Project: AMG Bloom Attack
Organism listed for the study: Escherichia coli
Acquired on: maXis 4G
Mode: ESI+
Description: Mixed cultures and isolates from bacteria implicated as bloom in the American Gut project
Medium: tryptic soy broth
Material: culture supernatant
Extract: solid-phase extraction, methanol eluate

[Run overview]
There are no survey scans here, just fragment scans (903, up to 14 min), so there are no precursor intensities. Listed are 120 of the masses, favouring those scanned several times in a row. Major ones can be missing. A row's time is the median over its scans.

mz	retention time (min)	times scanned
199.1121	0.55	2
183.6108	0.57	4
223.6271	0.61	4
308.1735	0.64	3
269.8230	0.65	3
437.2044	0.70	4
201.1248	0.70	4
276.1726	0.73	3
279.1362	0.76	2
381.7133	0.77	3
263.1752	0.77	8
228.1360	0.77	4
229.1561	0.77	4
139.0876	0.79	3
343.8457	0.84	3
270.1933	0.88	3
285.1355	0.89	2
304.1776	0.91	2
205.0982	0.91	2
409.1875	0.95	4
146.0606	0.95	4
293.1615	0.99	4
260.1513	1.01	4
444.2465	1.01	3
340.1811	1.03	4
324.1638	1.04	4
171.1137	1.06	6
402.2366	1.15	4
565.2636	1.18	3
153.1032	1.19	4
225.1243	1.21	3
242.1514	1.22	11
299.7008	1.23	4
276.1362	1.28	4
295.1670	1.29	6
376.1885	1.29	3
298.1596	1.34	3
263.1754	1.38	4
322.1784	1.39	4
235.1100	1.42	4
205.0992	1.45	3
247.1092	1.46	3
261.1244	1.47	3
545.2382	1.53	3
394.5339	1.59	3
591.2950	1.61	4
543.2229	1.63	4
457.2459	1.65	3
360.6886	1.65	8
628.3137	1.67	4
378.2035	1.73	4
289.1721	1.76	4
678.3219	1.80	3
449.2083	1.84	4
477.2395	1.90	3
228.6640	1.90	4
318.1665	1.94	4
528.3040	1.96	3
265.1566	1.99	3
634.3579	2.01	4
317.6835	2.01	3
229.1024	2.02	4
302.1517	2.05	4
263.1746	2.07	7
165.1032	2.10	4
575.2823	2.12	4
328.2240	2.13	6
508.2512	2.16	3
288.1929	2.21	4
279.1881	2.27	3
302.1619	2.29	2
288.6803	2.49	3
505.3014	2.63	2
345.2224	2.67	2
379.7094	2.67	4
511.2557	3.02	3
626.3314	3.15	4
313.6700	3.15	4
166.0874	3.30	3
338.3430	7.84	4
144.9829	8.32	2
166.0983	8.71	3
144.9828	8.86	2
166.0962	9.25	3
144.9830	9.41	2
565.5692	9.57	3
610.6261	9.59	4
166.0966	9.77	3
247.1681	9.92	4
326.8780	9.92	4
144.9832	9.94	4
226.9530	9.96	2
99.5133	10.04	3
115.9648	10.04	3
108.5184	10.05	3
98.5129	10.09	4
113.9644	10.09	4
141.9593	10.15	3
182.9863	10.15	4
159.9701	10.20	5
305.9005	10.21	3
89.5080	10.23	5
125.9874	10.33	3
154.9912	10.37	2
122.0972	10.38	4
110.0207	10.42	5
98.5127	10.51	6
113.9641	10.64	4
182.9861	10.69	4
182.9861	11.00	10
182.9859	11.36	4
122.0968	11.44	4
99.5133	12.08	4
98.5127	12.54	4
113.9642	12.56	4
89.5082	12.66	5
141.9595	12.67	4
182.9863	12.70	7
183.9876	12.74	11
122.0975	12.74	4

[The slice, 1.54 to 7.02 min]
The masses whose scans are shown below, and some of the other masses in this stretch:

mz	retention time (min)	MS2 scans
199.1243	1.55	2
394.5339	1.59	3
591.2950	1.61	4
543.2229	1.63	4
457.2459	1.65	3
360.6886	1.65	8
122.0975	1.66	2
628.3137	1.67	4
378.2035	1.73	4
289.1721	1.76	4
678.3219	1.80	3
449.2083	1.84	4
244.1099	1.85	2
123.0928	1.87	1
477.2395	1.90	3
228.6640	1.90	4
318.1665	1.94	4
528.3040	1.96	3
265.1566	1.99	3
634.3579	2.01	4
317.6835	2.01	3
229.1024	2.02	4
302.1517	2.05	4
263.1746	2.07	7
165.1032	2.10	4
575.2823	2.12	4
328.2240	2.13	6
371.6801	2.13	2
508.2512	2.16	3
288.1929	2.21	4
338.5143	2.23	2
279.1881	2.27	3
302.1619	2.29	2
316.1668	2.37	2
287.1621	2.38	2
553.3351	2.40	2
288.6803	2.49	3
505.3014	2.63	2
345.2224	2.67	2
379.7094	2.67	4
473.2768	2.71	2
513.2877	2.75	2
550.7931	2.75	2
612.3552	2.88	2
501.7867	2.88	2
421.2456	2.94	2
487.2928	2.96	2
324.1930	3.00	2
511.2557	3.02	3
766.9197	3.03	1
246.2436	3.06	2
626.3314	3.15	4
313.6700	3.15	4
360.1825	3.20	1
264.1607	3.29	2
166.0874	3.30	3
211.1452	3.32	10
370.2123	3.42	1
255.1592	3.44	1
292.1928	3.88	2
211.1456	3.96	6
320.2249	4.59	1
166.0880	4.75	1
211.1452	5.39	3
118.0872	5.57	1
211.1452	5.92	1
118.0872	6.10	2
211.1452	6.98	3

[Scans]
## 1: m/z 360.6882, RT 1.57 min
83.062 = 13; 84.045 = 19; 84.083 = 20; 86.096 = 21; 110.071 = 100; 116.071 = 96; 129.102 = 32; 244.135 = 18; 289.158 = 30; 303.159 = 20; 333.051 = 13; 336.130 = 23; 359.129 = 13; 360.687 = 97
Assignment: By mass alone: 116.071 C5H10NO2+, 86.096 C5H12N+, 84.045 C4H6NO+. Commonly read as 86.096 (leucine or isoleucine immonium), 84.045 (glutamate or glutamine fragment), though other structures fit. Formula: undetermined. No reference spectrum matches.

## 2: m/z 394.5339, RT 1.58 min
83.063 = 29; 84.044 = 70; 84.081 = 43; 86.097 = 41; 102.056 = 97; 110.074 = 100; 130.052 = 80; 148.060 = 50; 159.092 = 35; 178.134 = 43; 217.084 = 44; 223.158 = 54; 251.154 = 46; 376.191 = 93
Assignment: By mass alone: 102.056 C4H8NO2+, 86.097 C5H12N+, 84.081 C5H10N+. Commonly read as 86.097 (leucine or isoleucine immonium), 84.081 (lysine or pipecolate immonium), though other structures fit. Formula: undetermined. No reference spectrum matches.

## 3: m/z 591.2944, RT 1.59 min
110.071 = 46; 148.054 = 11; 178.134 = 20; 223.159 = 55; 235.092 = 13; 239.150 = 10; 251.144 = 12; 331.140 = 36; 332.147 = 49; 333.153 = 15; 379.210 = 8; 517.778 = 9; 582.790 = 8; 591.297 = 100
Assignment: Formula: undetermined. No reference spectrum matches.

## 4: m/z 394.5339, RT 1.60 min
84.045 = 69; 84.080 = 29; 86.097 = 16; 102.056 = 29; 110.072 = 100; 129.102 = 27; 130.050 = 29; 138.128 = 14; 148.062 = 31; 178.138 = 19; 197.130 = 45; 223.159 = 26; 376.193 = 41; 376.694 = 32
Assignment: By mass alone: 138.128 C9H16N+, 102.056 C4H8NO2+, 86.097 C5H12N+, 84.080 C5H10N+, 84.045 C4H6NO+. Commonly read as 86.097 (leucine or isoleucine immonium), 84.080 (lysine or pipecolate immonium), 84.045 (glutamate or glutamine fragment), though other structures fit. Formula: undetermined. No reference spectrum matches.

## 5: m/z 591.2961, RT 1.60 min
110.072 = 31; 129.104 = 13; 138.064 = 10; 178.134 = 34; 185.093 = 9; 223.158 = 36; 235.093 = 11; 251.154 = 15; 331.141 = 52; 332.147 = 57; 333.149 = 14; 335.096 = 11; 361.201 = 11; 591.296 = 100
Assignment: Formula: undetermined. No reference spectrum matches.

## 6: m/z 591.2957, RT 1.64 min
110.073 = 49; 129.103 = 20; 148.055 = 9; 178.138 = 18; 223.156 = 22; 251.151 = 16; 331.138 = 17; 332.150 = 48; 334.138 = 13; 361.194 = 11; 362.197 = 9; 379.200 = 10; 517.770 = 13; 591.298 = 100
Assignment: Formula: undetermined. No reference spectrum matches.

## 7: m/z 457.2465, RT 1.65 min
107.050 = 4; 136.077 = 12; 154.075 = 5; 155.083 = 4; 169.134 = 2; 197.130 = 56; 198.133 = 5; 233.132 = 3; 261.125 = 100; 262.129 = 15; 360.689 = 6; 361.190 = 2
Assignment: Tentatively Mabetailiamide, CC(C)C1NC(=O)C2CCCN2C(=O)C(Cc2ccc(O)cc2)NC(=O)C2CCCN2C1=O or a related isomer (C24H32N4O5, [M+H]+). Confidence 0.60. Likely class: Carboxylic acids and derivatives.
Annotated peaks: 136.077 = C8H10NO+; 107.050 = C7H7O+

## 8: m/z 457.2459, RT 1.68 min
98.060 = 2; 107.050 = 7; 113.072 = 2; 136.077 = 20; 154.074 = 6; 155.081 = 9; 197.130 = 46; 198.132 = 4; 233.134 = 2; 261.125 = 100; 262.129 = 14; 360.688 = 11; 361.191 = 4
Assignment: Tentatively Mabetailiamide, CC(C)C1NC(=O)C2CCCN2C(=O)C(Cc2ccc(O)cc2)NC(=O)C2CCCN2C1=O or a related isomer (C24H32N4O5, [M+H]+). Confidence 0.54. Likely class: Carboxylic acids and derivatives.
Annotated peaks: 361.191 = C23H25N2O2+; 197.130 = C10H17N2O2+; 155.081 = C7H11N2O2+; 136.077 = C8H10NO+; 107.050 = C7H7O+

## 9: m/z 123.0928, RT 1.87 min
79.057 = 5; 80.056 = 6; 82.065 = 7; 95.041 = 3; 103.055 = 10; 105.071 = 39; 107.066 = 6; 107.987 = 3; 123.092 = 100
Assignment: Best ion formula, uncertain: C7H11N2+. A better scan would help confirm this.

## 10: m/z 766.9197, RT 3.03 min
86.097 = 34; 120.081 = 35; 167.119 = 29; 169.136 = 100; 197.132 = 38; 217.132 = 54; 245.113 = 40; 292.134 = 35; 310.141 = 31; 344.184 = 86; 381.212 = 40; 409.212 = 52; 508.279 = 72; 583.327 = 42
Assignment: By mass alone: 167.119 C9H15N2O+, 120.081 C8H10N+, 86.097 C5H12N+. Commonly read as 120.081 (phenylalanine immonium), 86.097 (leucine or isoleucine immonium), though other structures fit. Formula: undetermined. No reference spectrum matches.

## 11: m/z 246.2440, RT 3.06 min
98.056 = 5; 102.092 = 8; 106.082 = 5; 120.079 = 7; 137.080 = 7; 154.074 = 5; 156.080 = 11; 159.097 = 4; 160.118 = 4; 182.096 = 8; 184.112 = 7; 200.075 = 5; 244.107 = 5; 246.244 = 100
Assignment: Best ion formula, uncertain: C14H32NO2+. A better scan would help confirm this.

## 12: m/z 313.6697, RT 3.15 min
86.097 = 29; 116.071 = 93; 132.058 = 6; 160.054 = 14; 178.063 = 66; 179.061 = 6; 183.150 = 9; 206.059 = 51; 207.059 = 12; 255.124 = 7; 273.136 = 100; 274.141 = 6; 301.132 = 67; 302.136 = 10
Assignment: By mass alone: 86.097 C5H12N+. Commonly read as 86.097 (leucine or isoleucine immonium), though other structures fit. Formula: undetermined. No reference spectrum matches.

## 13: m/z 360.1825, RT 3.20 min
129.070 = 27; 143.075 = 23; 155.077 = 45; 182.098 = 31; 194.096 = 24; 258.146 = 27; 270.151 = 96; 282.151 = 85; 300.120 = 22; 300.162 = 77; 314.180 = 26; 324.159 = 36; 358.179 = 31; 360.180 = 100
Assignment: Best ion formula, uncertain: C20H26NO5+. A better scan would help confirm this. Confidence 0.80.
Annotated peaks: 360.180 = precursor; 324.159 = C20H22NO3+ (2 H2O lost); 300.162 = C18H22NO3+ (C2H4O2 lost); 300.120 = C17H18NO4+ (C3H8O lost); 282.151 = C18H20NO2+ (C2H6O3 lost); 258.146 = C16H20NO2+; 194.096 = C14H12N+; 182.098 = C13H12N+; 129.070 = C10H9+

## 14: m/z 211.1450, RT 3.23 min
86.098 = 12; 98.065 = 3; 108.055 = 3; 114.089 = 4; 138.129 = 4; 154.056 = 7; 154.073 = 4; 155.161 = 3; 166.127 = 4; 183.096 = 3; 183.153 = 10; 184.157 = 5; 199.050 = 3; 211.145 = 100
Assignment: Tentatively Cyclo(proline-leucine), CC(C)CC1NC(=O)C2CCCN2C1=O or a related isomer (C11H18N2O2, [M+H]+).

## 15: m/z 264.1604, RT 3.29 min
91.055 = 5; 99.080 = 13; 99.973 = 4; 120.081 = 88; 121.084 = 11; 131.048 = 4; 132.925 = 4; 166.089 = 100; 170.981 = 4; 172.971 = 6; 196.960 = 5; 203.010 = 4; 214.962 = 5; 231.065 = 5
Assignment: Composition C15H22NO3+; not identified further. A better scan would help confirm this. Some main peaks are unassigned, so the spectrum may be mixed.

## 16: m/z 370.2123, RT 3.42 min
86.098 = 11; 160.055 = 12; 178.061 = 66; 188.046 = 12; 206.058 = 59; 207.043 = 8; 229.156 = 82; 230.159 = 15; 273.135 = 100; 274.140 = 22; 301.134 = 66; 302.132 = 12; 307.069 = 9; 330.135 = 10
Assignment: Best ion formula, uncertain: C21H28N3O3+. Another ion of the same compound would help confirm this. Confidence 0.53.
Annotated peaks: 178.061 = C8H8N3O2+; 86.098 = C5H12N+

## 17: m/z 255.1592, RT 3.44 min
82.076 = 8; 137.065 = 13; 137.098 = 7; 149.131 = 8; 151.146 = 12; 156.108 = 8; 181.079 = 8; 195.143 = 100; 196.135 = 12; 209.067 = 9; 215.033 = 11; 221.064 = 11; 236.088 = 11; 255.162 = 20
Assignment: Best ion formula, uncertain: C14H23O4+. A better scan would help confirm this. Some main peaks are unassigned, so the spectrum may be mixed.

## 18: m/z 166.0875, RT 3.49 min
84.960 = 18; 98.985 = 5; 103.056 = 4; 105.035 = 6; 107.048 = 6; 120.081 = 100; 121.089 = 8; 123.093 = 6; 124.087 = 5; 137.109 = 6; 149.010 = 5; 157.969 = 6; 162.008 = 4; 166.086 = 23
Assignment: Composition C9H12NO2+; not identified further. A better scan would help confirm this. Confidence 0.94.
Annotated peaks: 166.086 = precursor; 120.081 = C8H10N+ (CH2O2 lost); 107.048 = C7H7O+ (C2H5NO lost)
Candidates, with the chance of each: Cinnamic acid, O=C(O)C=Cc1ccccc1 as [M+NH4]+: 0.29; Phenylalanine, NC(Cc1ccccc1)C(=O)O as [M+H]+: 0.07; other: 0.64

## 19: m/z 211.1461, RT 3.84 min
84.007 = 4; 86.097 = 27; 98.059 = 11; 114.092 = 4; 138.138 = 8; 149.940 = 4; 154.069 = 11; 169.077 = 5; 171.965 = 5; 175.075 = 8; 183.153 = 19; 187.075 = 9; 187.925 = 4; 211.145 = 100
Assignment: Composition C11H19N2O2+; not identified further. A better scan would help confirm this.

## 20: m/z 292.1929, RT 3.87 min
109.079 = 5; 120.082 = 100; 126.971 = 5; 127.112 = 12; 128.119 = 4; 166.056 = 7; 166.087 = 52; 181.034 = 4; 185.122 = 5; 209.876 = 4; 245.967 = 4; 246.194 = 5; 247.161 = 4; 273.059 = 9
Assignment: Likely formula C17H25NO3 ([M+H]+, ion C17H26NO3+). A better scan would help confirm this. Confidence 0.91.
Annotated peaks: 166.087 = C9H12NO2+; 127.112 = C8H15O+; 120.082 = C8H10N+
Candidates for C17H25NO3 [M+H]+, with the chance of each: Phe-C8:0, CCCCCCCC(=O)NC(Cc1ccccc1)C(=O)O: 0.19; CC(C)CCCCC(=O)NC(Cc1ccccc1)C(=O)O (in silico): 0.03; other: 0.78

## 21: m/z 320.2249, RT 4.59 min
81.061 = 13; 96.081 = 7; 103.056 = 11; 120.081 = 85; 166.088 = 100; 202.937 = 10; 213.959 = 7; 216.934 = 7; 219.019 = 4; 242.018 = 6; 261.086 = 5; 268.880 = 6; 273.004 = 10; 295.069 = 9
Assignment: Composition C19H30NO3+; not identified further. A better scan would help confirm this. Some main peaks are unassigned, so the spectrum may be mixed.

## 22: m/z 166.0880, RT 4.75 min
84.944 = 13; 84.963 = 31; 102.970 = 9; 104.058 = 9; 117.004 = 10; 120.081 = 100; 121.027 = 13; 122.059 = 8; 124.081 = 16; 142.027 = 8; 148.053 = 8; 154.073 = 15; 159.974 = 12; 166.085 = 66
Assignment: Best ion formula, uncertain: C9H12NO2+. A better scan would help confirm this. Confidence 0.77.
Annotated peaks: 166.085 = precursor; 122.059 = C7H8NO+ (C2H4O lost); 121.027 = C7H5O2+ (C2H7N lost); 120.081 = C8H10N+ (CH2O2 lost)
Candidates for C9H11NO2 [M+H]+, with the chance of each: Phenylalanine, NC(Cc1ccccc1)C(=O)O: 0.11; other: 0.89

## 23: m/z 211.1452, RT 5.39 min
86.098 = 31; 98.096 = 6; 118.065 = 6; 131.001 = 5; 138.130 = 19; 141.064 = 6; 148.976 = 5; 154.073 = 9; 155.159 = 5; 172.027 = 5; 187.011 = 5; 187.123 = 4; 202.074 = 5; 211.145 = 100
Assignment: Best ion formula, uncertain: C11H19N2O2+.

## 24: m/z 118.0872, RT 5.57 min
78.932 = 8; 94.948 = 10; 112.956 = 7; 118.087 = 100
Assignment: Best ion formula, uncertain: C5H12NO2+.

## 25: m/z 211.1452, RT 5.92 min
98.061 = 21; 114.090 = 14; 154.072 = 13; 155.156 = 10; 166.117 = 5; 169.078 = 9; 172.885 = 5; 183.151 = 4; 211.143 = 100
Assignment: Tentatively Cyclo(proline-leucine), CC(C)CC1NC(=O)C2CCCN2C1=O or a related isomer (C11H18N2O2, [M+H]+). Confidence 0.61. Likely class: Carboxylic acids and derivatives.
Annotated peaks: 211.143 = precursor; 183.151 = C10H19N2O+ (CO lost); 114.090 = C6H12NO+ (C5H7NO lost); 98.061 = C5H8NO+

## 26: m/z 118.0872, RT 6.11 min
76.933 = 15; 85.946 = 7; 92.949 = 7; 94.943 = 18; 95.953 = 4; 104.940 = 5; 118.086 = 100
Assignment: Best ion formula, uncertain: C5H12NO2+.

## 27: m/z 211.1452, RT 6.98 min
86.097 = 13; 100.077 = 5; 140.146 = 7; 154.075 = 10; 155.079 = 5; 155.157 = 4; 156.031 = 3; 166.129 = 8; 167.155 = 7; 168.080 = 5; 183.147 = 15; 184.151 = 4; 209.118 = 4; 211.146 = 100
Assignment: Best ion formula, uncertain: C11H19N2O2+. Confidence 0.79. Likely class: Carboxylic acids and derivatives.
Annotated peaks: 211.146 = precursor; 183.147 = C10H19N2O+ (CO lost); 167.155 = C10H19N2+ (CO2 lost); 100.077 = C5H10NO+; 86.097 = C5H12N+
Candidates for C11H18N2O2 [M+H]+, with the chance of each: Cyclo(proline-leucine), CC(C)CC1NC(=O)C2CCCN2C1=O: 0.22; other: 0.78

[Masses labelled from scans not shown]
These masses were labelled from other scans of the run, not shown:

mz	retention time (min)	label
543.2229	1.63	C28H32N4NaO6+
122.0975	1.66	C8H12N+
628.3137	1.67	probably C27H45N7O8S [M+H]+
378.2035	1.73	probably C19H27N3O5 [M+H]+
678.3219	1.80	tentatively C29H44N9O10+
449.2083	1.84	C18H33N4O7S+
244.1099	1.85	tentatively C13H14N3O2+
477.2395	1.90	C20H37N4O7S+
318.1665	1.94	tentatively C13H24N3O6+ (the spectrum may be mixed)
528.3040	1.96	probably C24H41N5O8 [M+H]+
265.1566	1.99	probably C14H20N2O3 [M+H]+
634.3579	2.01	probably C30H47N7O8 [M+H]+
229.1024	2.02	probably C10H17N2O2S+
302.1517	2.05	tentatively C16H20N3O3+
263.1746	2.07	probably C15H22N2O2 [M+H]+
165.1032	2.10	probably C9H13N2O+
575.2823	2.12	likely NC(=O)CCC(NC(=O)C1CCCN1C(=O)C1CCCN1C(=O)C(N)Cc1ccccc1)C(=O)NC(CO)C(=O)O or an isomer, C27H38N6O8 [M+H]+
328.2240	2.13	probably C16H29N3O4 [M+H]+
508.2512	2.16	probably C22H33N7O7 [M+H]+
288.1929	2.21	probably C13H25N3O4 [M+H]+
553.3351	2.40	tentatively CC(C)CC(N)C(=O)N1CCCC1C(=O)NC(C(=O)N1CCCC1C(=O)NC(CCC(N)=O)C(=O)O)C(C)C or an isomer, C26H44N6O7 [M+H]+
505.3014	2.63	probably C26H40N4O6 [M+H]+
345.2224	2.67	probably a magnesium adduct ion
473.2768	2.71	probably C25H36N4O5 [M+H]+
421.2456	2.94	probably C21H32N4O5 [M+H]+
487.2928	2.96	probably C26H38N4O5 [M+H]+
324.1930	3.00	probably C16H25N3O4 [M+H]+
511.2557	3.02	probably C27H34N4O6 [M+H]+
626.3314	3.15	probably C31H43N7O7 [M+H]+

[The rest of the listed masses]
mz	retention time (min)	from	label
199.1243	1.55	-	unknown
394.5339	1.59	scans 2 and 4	unknown
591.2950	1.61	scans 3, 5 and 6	unknown
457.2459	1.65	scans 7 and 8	tentatively Mabetailiamide or an isomer, C24H32N4O5 [M+H]+
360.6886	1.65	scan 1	unknown
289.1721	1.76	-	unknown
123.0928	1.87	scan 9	tentatively C7H11N2+
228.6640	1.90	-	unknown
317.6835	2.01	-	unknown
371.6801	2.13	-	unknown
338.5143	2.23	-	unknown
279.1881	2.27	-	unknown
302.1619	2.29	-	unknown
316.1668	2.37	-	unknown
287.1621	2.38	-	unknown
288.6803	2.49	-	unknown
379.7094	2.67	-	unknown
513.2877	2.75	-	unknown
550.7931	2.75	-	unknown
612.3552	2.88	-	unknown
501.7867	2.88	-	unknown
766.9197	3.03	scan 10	unknown
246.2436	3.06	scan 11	tentatively C14H32NO2+
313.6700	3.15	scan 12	unknown
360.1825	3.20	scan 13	tentatively C20H26NO5+
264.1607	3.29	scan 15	probably C15H22NO3+ (the spectrum may be mixed)
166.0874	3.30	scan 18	probably C9H12NO2+
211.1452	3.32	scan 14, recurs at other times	tentatively Cyclo(proline-leucine) or an isomer, C11H18N2O2 [M+H]+ (perhaps background, or a peak's tail)
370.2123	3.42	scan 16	tentatively C21H28N3O3+
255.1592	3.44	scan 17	tentatively C14H23O4+ (the spectrum may be mixed)
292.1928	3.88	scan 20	probably C17H25NO3 [M+H]+
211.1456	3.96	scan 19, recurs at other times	probably C11H19N2O2+ (perhaps background, or a peak's tail)
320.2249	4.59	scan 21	probably C19H30NO3+ (the spectrum may be mixed)
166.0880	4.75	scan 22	tentatively C9H12NO2+
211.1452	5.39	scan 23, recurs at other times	tentatively C11H19N2O2+ (perhaps background, or a peak's tail)
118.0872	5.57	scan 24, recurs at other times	tentatively C5H12NO2+ (perhaps background, or a peak's tail)
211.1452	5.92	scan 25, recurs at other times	tentatively Cyclo(proline-leucine) or an isomer, C11H18N2O2 [M+H]+ (perhaps background, or a peak's tail)
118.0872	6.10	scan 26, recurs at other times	tentatively C5H12NO2+ (perhaps background, or a peak's tail)
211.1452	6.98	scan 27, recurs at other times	tentatively C11H19N2O2+ (perhaps background, or a peak's tail)